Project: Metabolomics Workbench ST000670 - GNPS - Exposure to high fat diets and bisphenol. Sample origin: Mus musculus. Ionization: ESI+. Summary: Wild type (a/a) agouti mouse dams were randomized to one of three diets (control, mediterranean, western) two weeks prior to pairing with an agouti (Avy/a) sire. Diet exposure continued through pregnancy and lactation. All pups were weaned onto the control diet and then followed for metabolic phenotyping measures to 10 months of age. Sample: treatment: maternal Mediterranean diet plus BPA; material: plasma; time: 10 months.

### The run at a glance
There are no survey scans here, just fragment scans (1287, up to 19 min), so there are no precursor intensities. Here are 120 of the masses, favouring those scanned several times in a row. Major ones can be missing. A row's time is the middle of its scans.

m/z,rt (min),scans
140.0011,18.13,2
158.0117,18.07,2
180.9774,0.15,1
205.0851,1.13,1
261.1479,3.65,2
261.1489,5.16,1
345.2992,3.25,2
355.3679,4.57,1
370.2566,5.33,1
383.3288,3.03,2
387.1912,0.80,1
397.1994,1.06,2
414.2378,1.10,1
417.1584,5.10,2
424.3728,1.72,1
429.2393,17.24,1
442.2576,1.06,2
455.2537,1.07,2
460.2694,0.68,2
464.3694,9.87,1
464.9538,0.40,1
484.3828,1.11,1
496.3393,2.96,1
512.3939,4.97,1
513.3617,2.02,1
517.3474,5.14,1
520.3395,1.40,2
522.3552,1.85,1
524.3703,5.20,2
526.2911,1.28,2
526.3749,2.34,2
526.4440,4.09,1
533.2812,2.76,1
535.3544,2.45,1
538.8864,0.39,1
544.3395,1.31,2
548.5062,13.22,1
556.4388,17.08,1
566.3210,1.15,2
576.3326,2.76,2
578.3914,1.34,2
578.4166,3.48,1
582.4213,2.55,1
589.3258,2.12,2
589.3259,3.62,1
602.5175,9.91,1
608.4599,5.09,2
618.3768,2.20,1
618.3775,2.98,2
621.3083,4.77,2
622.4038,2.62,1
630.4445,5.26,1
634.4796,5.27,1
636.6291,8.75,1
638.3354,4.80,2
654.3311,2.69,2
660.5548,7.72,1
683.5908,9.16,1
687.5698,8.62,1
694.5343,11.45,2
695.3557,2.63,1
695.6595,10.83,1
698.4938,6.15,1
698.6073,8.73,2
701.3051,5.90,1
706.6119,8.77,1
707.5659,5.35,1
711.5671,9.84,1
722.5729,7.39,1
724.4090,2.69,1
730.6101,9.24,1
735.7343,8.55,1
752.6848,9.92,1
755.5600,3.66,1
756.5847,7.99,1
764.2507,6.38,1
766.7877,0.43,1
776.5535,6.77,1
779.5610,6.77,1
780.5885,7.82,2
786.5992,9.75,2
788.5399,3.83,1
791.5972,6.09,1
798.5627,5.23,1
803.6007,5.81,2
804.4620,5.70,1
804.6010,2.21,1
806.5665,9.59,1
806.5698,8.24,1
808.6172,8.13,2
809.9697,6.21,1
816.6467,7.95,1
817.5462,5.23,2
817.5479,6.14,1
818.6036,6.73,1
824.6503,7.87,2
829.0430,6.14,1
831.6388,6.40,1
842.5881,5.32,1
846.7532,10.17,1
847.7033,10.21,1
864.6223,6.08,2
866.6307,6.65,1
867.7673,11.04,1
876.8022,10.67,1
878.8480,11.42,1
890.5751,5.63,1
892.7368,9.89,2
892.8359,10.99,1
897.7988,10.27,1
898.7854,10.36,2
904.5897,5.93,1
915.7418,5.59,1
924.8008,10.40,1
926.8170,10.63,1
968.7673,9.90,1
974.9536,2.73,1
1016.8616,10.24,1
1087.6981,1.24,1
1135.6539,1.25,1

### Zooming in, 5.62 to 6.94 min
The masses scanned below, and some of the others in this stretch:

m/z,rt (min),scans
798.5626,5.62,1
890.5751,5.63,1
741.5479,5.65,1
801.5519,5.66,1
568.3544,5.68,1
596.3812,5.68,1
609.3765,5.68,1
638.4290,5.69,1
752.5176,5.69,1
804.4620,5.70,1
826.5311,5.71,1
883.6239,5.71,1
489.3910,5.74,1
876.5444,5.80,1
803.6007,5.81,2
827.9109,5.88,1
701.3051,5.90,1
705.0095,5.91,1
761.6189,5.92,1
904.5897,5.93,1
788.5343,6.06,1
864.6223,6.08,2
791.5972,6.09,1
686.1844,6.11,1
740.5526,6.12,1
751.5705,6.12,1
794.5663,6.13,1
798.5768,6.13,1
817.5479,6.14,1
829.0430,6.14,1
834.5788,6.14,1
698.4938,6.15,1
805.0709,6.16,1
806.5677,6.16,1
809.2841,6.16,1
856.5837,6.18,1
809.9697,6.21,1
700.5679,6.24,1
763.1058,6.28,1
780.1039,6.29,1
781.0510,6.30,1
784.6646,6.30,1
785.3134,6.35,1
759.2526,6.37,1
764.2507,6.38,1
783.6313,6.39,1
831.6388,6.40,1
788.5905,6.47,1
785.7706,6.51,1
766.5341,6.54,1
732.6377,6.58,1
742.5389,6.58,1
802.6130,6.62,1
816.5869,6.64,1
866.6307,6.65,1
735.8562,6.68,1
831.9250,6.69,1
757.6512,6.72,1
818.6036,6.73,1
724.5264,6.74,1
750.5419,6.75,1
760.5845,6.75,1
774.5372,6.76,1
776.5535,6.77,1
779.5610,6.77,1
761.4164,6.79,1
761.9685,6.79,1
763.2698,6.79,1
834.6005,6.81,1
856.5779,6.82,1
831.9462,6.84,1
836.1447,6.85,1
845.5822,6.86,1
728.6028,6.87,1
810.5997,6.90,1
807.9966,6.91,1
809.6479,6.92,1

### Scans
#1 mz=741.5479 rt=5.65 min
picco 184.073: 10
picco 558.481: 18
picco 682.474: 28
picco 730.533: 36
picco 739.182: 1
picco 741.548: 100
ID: Composition C39H79N2NaO7P+; not identified further. (p = 0.96). Likely class: Sphingolipids.
Assigned peaks:
  m/z 682.474 C36H70NNaO7P+ (C3H9N lost)
  m/z 741.548 C39H79N2NaO7P+ precursor

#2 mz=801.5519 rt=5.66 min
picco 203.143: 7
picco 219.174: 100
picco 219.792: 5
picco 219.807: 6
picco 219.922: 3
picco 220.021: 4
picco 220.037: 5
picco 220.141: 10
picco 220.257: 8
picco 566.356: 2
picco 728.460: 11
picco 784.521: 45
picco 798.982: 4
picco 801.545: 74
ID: Tentatively Irganox 3114, CC(C)(C)c1cc(Cn2c(=O)n(Cc3cc(C(C)(C)C)c(O)c(C(C)(C)C)c3)c(=O)n(Cc3cc(C(C)(C)C)c(O)c(C(C)(C)C)c3)c2=O)cc(C(C)(C)C)c1O (C48H69N3O6, [M+NH4]+). (p = 0.66). Likely class: Benzene and substituted derivatives.
Ranked candidates for C48H69N3O6 [M+NH4]+:
  Irganox 3114, CC(C)(C)c1cc(Cn2c(=O)n(Cc3cc(C(C)(C)C)c(O)c(C(C)(C)C)c3)c(=O)n(Cc3cc(C(C)(C)C)c(O)c(C(C)(C)C)c3)c2=O)cc(C(C)(C)C)c1O 0.66
  something else 0.34
Assigned peaks:
  m/z 203.143 C14H19O+
  m/z 219.174 C15H23O+
  m/z 728.460 C44H62N3O6+ (C4H11N lost)
  m/z 784.521 C48H70N3O6+ (NH3 lost)
  m/z 801.545 C48H73N4O6+ precursor

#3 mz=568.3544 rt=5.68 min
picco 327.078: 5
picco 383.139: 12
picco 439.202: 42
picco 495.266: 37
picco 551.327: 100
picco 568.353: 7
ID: Ion C34H51NO4P+, likely [M+NH4]+ of C34H47O4P; structure open. (p = 0.90).
Ranked candidates for C34H47O4P [M+NH4]+:
  bis(2,4-ditert-butylphenyl) phenyl phosphate, CC(C)(C)c1ccc(OP(=O)(Oc2ccccc2)Oc2ccc(C(C)(C)C)cc2C(C)(C)C)c(C(C)(C)C)c1 0.22
  CC(C)(C)c1ccc(OP(=O)(Oc2ccc(C(C)(C)C)cc2)Oc2ccc(C(C)(C)C)cc2C(C)(C)C)cc1 (in silico) 0.12
  something else 0.66
Assigned peaks:
  m/z 327.078 C18H16O4P+
  m/z 383.139 C22H24O4P+
  m/z 439.202 C26H32O4P+
  m/z 495.266 C30H40O4P+ (C4H11N lost)
  m/z 551.327 C34H48O4P+ (NH3 lost)
  m/z 568.353 C34H51NO4P+ precursor

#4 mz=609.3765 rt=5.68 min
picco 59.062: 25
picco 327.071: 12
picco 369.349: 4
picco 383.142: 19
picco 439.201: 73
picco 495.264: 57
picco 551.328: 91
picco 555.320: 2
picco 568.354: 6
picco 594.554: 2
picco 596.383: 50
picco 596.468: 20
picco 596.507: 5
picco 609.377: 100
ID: Tentative composition C36H54N2O4P+. Another ion of the same compound would help confirm this. (p = 0.77).
Assigned peaks:
  m/z 383.142 C22H24O4P+
  m/z 439.201 C26H32O4P+
  m/z 495.264 C30H40O4P+
  m/z 551.328 C34H48O4P+ (C2H6N2 lost)
  m/z 568.354 C34H51NO4P+ (C2H3N lost)
  m/z 609.377 C36H54N2O4P+ precursor

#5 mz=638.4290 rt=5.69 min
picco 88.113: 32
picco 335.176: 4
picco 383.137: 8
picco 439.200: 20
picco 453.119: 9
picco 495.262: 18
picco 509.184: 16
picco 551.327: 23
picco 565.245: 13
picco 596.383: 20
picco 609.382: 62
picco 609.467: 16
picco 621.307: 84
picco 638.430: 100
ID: Precursor loses C3H6 to 596.383. By mass alone: 88.113 C5H14N+.

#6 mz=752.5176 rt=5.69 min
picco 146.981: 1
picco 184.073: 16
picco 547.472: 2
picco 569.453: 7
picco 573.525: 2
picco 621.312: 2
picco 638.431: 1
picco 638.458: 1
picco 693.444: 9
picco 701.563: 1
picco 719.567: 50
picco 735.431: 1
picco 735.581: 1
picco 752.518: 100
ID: Tentative composition C40H76NNaO8P+.

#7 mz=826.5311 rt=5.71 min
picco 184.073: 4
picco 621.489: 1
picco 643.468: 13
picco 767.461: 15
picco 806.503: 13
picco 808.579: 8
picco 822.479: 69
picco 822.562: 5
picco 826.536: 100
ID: Composition C46H78NNaO8P+; not identified further.

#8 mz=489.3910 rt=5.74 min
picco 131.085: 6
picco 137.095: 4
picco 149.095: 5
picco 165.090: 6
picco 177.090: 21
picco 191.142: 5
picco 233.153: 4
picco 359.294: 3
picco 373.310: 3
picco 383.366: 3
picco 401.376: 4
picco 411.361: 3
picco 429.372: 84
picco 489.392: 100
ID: Composition C31H53O4+; not identified further. (p = 0.98).
Assigned peaks:
  m/z 131.085 C10H11+
  m/z 137.095 C9H13O+
  m/z 149.095 C10H13O+
  m/z 165.090 C10H13O2+
  m/z 177.090 C11H13O2+
  m/z 191.142 C13H19O+
  m/z 233.153 C15H21O2+
  m/z 401.376 C28H49O+ (C3H4O3 lost)
  m/z 429.372 C29H49O2+ (C2H4O2 lost)
  m/z 489.392 C31H53O4+ precursor

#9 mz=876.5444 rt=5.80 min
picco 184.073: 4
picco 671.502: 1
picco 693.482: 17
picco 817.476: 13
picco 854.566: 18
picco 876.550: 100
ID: Tentative composition C50H80NNaO8P+. (p = 0.85). Likely class: Glycerophospholipids. A better scan would help confirm this.
Assigned peaks:
  m/z 817.476 C47H71NaO8P+ (C3H9N lost)
  m/z 876.550 C50H80NNaO8P+ precursor

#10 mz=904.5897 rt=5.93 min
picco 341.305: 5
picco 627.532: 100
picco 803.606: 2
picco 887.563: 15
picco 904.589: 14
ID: Ion C47H87NO13P+, likely [M+NH4]+ of C47H83O13P; structure open. (p = 0.99). Likely class: Glycerophospholipids.
Assigned peaks:
  m/z 341.305 C21H41O3+
  m/z 627.532 C41H71O4+
  m/z 887.563 C47H84O13P+ (NH3 lost)
  m/z 904.589 C47H87NO13P+ precursor

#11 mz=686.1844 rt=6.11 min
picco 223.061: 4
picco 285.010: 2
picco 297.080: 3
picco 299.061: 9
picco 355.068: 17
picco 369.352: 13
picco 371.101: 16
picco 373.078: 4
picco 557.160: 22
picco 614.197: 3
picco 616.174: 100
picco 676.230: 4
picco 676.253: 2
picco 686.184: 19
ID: Reads as siloxane background ion. A better scan would help confirm this. (p = 0.93)

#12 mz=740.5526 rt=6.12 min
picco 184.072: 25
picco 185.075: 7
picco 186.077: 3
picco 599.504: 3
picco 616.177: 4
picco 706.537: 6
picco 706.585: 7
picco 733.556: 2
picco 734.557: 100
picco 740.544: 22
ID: Tentative composition C42H79NO7P+. A better scan would help confirm this. Some main peaks are unassigned, so the spectrum may be mixed.

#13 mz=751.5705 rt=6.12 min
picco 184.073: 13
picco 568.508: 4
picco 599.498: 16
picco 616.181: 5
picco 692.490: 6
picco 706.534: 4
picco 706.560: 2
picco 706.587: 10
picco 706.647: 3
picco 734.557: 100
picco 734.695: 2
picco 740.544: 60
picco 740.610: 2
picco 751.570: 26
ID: Composition C41H81N2NaO6P+; not identified further. A better scan would help confirm this. Some main peaks are unassigned, so the spectrum may be mixed.

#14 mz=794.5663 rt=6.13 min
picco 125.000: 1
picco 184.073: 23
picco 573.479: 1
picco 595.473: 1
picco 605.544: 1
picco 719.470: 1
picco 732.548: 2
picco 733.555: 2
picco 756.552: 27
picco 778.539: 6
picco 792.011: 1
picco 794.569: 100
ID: Tentative composition C45H81NO8P+. A better scan would help confirm this. (p = 0.79).
Assigned peaks:
  m/z 184.073 C5H15NO4P+
  m/z 756.552 C42H79NO8P+ (C3H2 lost)
  m/z 778.539 C44H77NO8P+ (CH4 lost)
  m/z 794.569 C45H81NO8P+ precursor

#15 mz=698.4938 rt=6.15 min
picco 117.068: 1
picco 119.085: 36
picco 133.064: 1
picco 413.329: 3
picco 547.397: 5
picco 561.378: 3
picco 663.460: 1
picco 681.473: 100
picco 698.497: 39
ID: Tentative composition C42H68NO7+. (p = 0.58).
Ranked candidates for C42H64O7 [M+NH4]+:
  CCCCCCCCCCCCCCCCCC(=O)OCC(O)C1OC(c2ccc(C)c(C)c2)OC2COC(c3ccc(C)c(C)c3)OC21 0.14
  something else 0.86
Assigned peaks:
  m/z 119.085 C9H11+
  m/z 547.397 C33H55O6+
  m/z 681.473 C42H65O7+ (NH3 lost)
  m/z 698.497 C42H68NO7+ precursor

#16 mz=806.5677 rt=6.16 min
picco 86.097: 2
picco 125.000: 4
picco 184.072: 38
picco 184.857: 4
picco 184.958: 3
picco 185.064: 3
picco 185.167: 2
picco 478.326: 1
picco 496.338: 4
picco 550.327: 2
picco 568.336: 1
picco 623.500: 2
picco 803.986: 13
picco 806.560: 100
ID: PC 38:6, C46H80NO8P, [M+H]+; phosphatidylcholine by its class-specific fragments.
Assigned peaks:
  m/z 86.097 C5H12N+
  m/z 125.000 C2H6O4P+
  m/z 184.072 C5H15NO4P+
  m/z 550.327 C30H49NO6P+
  m/z 806.560 C46H81NO8P+ precursor

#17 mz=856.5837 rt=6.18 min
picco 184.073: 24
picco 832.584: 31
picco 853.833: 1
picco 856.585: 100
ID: Tentative composition C50H83NO8P+.

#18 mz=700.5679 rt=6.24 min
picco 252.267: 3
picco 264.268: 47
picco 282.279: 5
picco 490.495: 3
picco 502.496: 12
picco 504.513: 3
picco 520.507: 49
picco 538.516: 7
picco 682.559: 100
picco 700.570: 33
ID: HexCer 18:1;O2/16:0, C40H77NO8, [M+H]+; hexosylceramide by its class-specific fragments.
Assigned peaks:
  m/z 264.268 C18H34N+
  m/z 282.279 C18H36NO+
  m/z 502.496 C34H64NO+
  m/z 520.507 C34H66NO2+
  m/z 538.516 C34H68NO3+
  m/z 682.559 C40H76NO7+ (H2O lost)
  m/z 700.570 C40H78NO8+ precursor

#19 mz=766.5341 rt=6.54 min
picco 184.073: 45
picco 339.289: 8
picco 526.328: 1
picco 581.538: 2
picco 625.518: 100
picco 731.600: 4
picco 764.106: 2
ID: Composition C43H77NO8P+; not identified further. (p = 1.00). Likely class: Glycerophospholipids.
Assigned peaks:
  m/z 184.073 C5H15NO4P+
  m/z 339.289 C21H39O3+
  m/z 625.518 C41H69O4+

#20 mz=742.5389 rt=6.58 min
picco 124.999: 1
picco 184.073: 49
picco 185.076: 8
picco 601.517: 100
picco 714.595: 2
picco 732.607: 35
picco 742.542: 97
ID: Composition C41H77NO8P+; not identified further. (p = 0.98). Likely class: Glycerophospholipids.
Assigned peaks:
  m/z 184.073 C5H15NO4P+
  m/z 601.517 C39H69O4+
  m/z 742.542 C41H77NO8P+ precursor

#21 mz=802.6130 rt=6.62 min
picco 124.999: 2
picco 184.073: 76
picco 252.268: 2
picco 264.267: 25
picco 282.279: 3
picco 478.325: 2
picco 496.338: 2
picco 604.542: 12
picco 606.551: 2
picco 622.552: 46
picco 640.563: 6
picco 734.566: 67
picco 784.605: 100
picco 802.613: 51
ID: Precursor loses H2O to 784.605, C6H12O6 to 622.552.

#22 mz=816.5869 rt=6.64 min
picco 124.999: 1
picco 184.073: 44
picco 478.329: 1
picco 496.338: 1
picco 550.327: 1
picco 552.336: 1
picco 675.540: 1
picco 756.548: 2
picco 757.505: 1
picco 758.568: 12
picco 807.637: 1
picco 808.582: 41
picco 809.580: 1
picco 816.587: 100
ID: ether phosphatidylcholine; PC O-40:8; C48H82NO7P; [M+H]+.
Assigned peaks:
  m/z 184.073 C5H15NO4P+
  m/z 816.587 C48H83NO7P+ precursor

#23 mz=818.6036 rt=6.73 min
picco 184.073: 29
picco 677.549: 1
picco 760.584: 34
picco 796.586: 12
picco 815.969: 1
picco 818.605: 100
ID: [M+H]+ of PC O-40:7, C48H84NO7P (rule-based lipid annotation).
Assigned peaks:
  m/z 184.073 C5H15NO4P+
  m/z 818.605 C48H85NO7P+ precursor

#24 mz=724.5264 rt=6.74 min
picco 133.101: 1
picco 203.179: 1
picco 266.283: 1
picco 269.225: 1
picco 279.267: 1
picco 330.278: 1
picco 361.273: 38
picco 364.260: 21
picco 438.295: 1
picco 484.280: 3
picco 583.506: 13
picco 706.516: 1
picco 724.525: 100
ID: Composition C41H75NO7P+; not identified further. (p = 1.00). Likely class: Glycerophospholipids.
Assigned peaks:
  m/z 361.273 C23H37O3+
  m/z 364.260 C18H39NO4P+
  m/z 484.280 C25H43NO6P+
  m/z 583.506 C39H67O3+
  m/z 724.525 C41H75NO7P+ precursor

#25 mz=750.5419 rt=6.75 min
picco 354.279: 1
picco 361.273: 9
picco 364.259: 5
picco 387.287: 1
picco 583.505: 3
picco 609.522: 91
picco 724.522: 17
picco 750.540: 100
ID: Composition C43H77NO7P+; not identified further.

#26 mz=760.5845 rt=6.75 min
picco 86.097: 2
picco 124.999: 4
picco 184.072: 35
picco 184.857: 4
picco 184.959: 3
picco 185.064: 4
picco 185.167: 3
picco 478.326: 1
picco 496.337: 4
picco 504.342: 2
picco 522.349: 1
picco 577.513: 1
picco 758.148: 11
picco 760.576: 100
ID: Fragments are those of a phosphatidylcholine. Mass fits PC 34:1, C42H82NO8P, as [M+H]+.
Assigned peaks:
  m/z 86.097 C5H12N+
  m/z 124.999 C2H6O4P+
  m/z 184.072 C5H15NO4P+
  m/z 496.337 C24H51NO7P+
  m/z 504.342 C26H51NO6P+
  m/z 760.576 C42H83NO8P+ precursor

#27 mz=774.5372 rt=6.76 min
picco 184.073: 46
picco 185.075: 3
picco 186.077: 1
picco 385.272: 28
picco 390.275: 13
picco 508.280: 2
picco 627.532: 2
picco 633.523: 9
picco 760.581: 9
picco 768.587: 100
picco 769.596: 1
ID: Composition C45H77NO7P+; not identified further.

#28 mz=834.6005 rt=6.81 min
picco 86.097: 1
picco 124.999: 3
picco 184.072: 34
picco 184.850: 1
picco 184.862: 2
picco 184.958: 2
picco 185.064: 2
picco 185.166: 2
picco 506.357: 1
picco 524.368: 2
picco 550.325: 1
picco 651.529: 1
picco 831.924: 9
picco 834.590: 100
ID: Lipid: PC 40:6 (C48H84NO8P, [M+H]+).
Assigned peaks:
  m/z 124.999 C2H6O4P+
  m/z 184.072 C5H15NO4P+
  m/z 524.368 C26H55NO7P+
  m/z 834.590 C48H85NO8P+ precursor

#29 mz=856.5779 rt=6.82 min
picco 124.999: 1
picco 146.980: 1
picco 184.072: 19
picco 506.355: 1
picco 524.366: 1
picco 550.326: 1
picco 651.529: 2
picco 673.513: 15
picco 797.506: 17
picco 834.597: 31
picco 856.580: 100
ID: Appears at about the same time as scan 28, and together they fit one molecule, C48H84NO8P, as [M+H]+ there and [M+Na]+ here. So this ion is probably C48H84NNaO8P+.
Assigned peaks:
  m/z 797.506 C45H75NaO8P+ (C3H9N lost)
  m/z 856.580 C48H84NNaO8P+ precursor

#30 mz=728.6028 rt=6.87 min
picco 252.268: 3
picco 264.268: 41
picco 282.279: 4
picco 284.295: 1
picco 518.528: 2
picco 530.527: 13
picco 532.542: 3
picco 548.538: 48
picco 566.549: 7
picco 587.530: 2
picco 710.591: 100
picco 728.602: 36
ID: The fragments point to hexosylceramide: HexCer 18:1;O2/18:0, C42H81NO8, [M+H]+.
Assigned peaks:
  m/z 264.268 C18H34N+
  m/z 282.279 C18H36NO+
  m/z 530.527 C36H68NO+
  m/z 548.538 C36H70NO2+
  m/z 566.549 C36H72NO3+
  m/z 710.591 C42H80NO7+ (H2O lost)
  m/z 728.602 C42H82NO8+ precursor

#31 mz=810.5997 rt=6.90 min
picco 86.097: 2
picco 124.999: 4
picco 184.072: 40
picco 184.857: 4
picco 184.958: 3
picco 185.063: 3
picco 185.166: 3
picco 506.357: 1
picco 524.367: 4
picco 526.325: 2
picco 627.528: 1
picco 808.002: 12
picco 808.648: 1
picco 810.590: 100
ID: PC 38:4, C46H84NO8P, [M+H]+; phosphatidylcholine by its class-specific fragments.
Assigned peaks:
  m/z 86.097 C5H12N+
  m/z 124.999 C2H6O4P+
  m/z 184.072 C5H15NO4P+
  m/z 524.367 C26H55NO7P+
  m/z 526.325 C28H49NO6P+
  m/z 810.590 C46H85NO8P+ precursor

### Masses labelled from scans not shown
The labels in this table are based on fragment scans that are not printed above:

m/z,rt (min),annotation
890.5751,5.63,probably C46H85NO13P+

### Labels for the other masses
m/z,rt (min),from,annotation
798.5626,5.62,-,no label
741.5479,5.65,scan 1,C39H79N2NaO7P+
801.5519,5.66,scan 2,"tentatively Irganox 3114, C48H69N3O6 [M+NH4]+, usually a lab contaminant"
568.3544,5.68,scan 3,probably C34H47O4P [M+NH4]+
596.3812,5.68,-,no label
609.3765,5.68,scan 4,tentatively C36H54N2O4P+
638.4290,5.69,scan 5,no label
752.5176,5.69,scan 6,tentatively C40H76NNaO8P+
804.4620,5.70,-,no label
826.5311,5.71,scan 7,probably C46H78NNaO8P+
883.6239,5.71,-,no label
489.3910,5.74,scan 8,C31H53O4+
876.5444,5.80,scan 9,tentatively C50H80NNaO8P+
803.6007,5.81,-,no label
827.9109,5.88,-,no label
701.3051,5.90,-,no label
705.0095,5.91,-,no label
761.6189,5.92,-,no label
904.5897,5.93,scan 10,probably C47H83O13P [M+NH4]+
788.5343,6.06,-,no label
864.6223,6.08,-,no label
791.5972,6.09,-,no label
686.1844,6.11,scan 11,probably a siloxane background ion
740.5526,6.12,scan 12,tentatively C42H79NO7P+ (the spectrum may be mixed)
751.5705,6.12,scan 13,probably C41H81N2NaO6P+ (the spectrum may be mixed)
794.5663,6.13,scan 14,tentatively C45H81NO8P+
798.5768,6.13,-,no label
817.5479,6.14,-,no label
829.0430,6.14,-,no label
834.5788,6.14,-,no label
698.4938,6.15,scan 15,tentatively C42H68NO7+
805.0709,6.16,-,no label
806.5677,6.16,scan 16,"PC 38:6, C46H80NO8P [M+H]+"
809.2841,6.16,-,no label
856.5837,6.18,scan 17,tentatively C50H83NO8P+
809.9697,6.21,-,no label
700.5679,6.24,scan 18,"HexCer 18:1;O2/16:0, C40H77NO8 [M+H]+"
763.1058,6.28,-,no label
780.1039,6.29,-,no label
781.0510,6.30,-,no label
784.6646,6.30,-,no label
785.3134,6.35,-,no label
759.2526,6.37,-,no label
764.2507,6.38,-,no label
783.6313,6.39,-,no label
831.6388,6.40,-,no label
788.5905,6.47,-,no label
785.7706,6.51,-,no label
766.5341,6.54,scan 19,C43H77NO8P+
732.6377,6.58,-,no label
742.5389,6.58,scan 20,C41H77NO8P+
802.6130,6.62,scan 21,no label
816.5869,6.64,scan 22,"PC O-40:8, C48H82NO7P [M+H]+"
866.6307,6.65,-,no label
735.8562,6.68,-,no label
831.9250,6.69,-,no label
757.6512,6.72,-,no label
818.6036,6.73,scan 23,"PC O-40:7, C48H84NO7P [M+H]+"
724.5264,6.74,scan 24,C41H75NO7P+
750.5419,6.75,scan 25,probably C43H77NO7P+
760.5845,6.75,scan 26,"PC 34:1, C42H82NO8P [M+H]+"
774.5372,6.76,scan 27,probably C45H77NO7P+
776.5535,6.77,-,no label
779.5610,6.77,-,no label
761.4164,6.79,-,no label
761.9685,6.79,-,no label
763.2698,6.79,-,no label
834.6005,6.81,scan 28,"PC 40:6, C48H84NO8P [M+H]+"
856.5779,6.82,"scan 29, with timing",probably [M+Na]+ of the molecule that gives 834.6005 (PC 40:6)
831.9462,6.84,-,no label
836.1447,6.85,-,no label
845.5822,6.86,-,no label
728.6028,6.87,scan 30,"HexCer 18:1;O2/18:0, C42H81NO8 [M+H]+"
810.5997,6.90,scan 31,"PC 38:4, C46H84NO8P [M+H]+"
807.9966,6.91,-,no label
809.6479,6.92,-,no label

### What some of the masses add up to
- At 6.81 min, 2 masses probably come from one molecule, PC 40:6 (C48H84NO8P): 834.6005 [M+H]+ and 856.5779 [M+Na]+.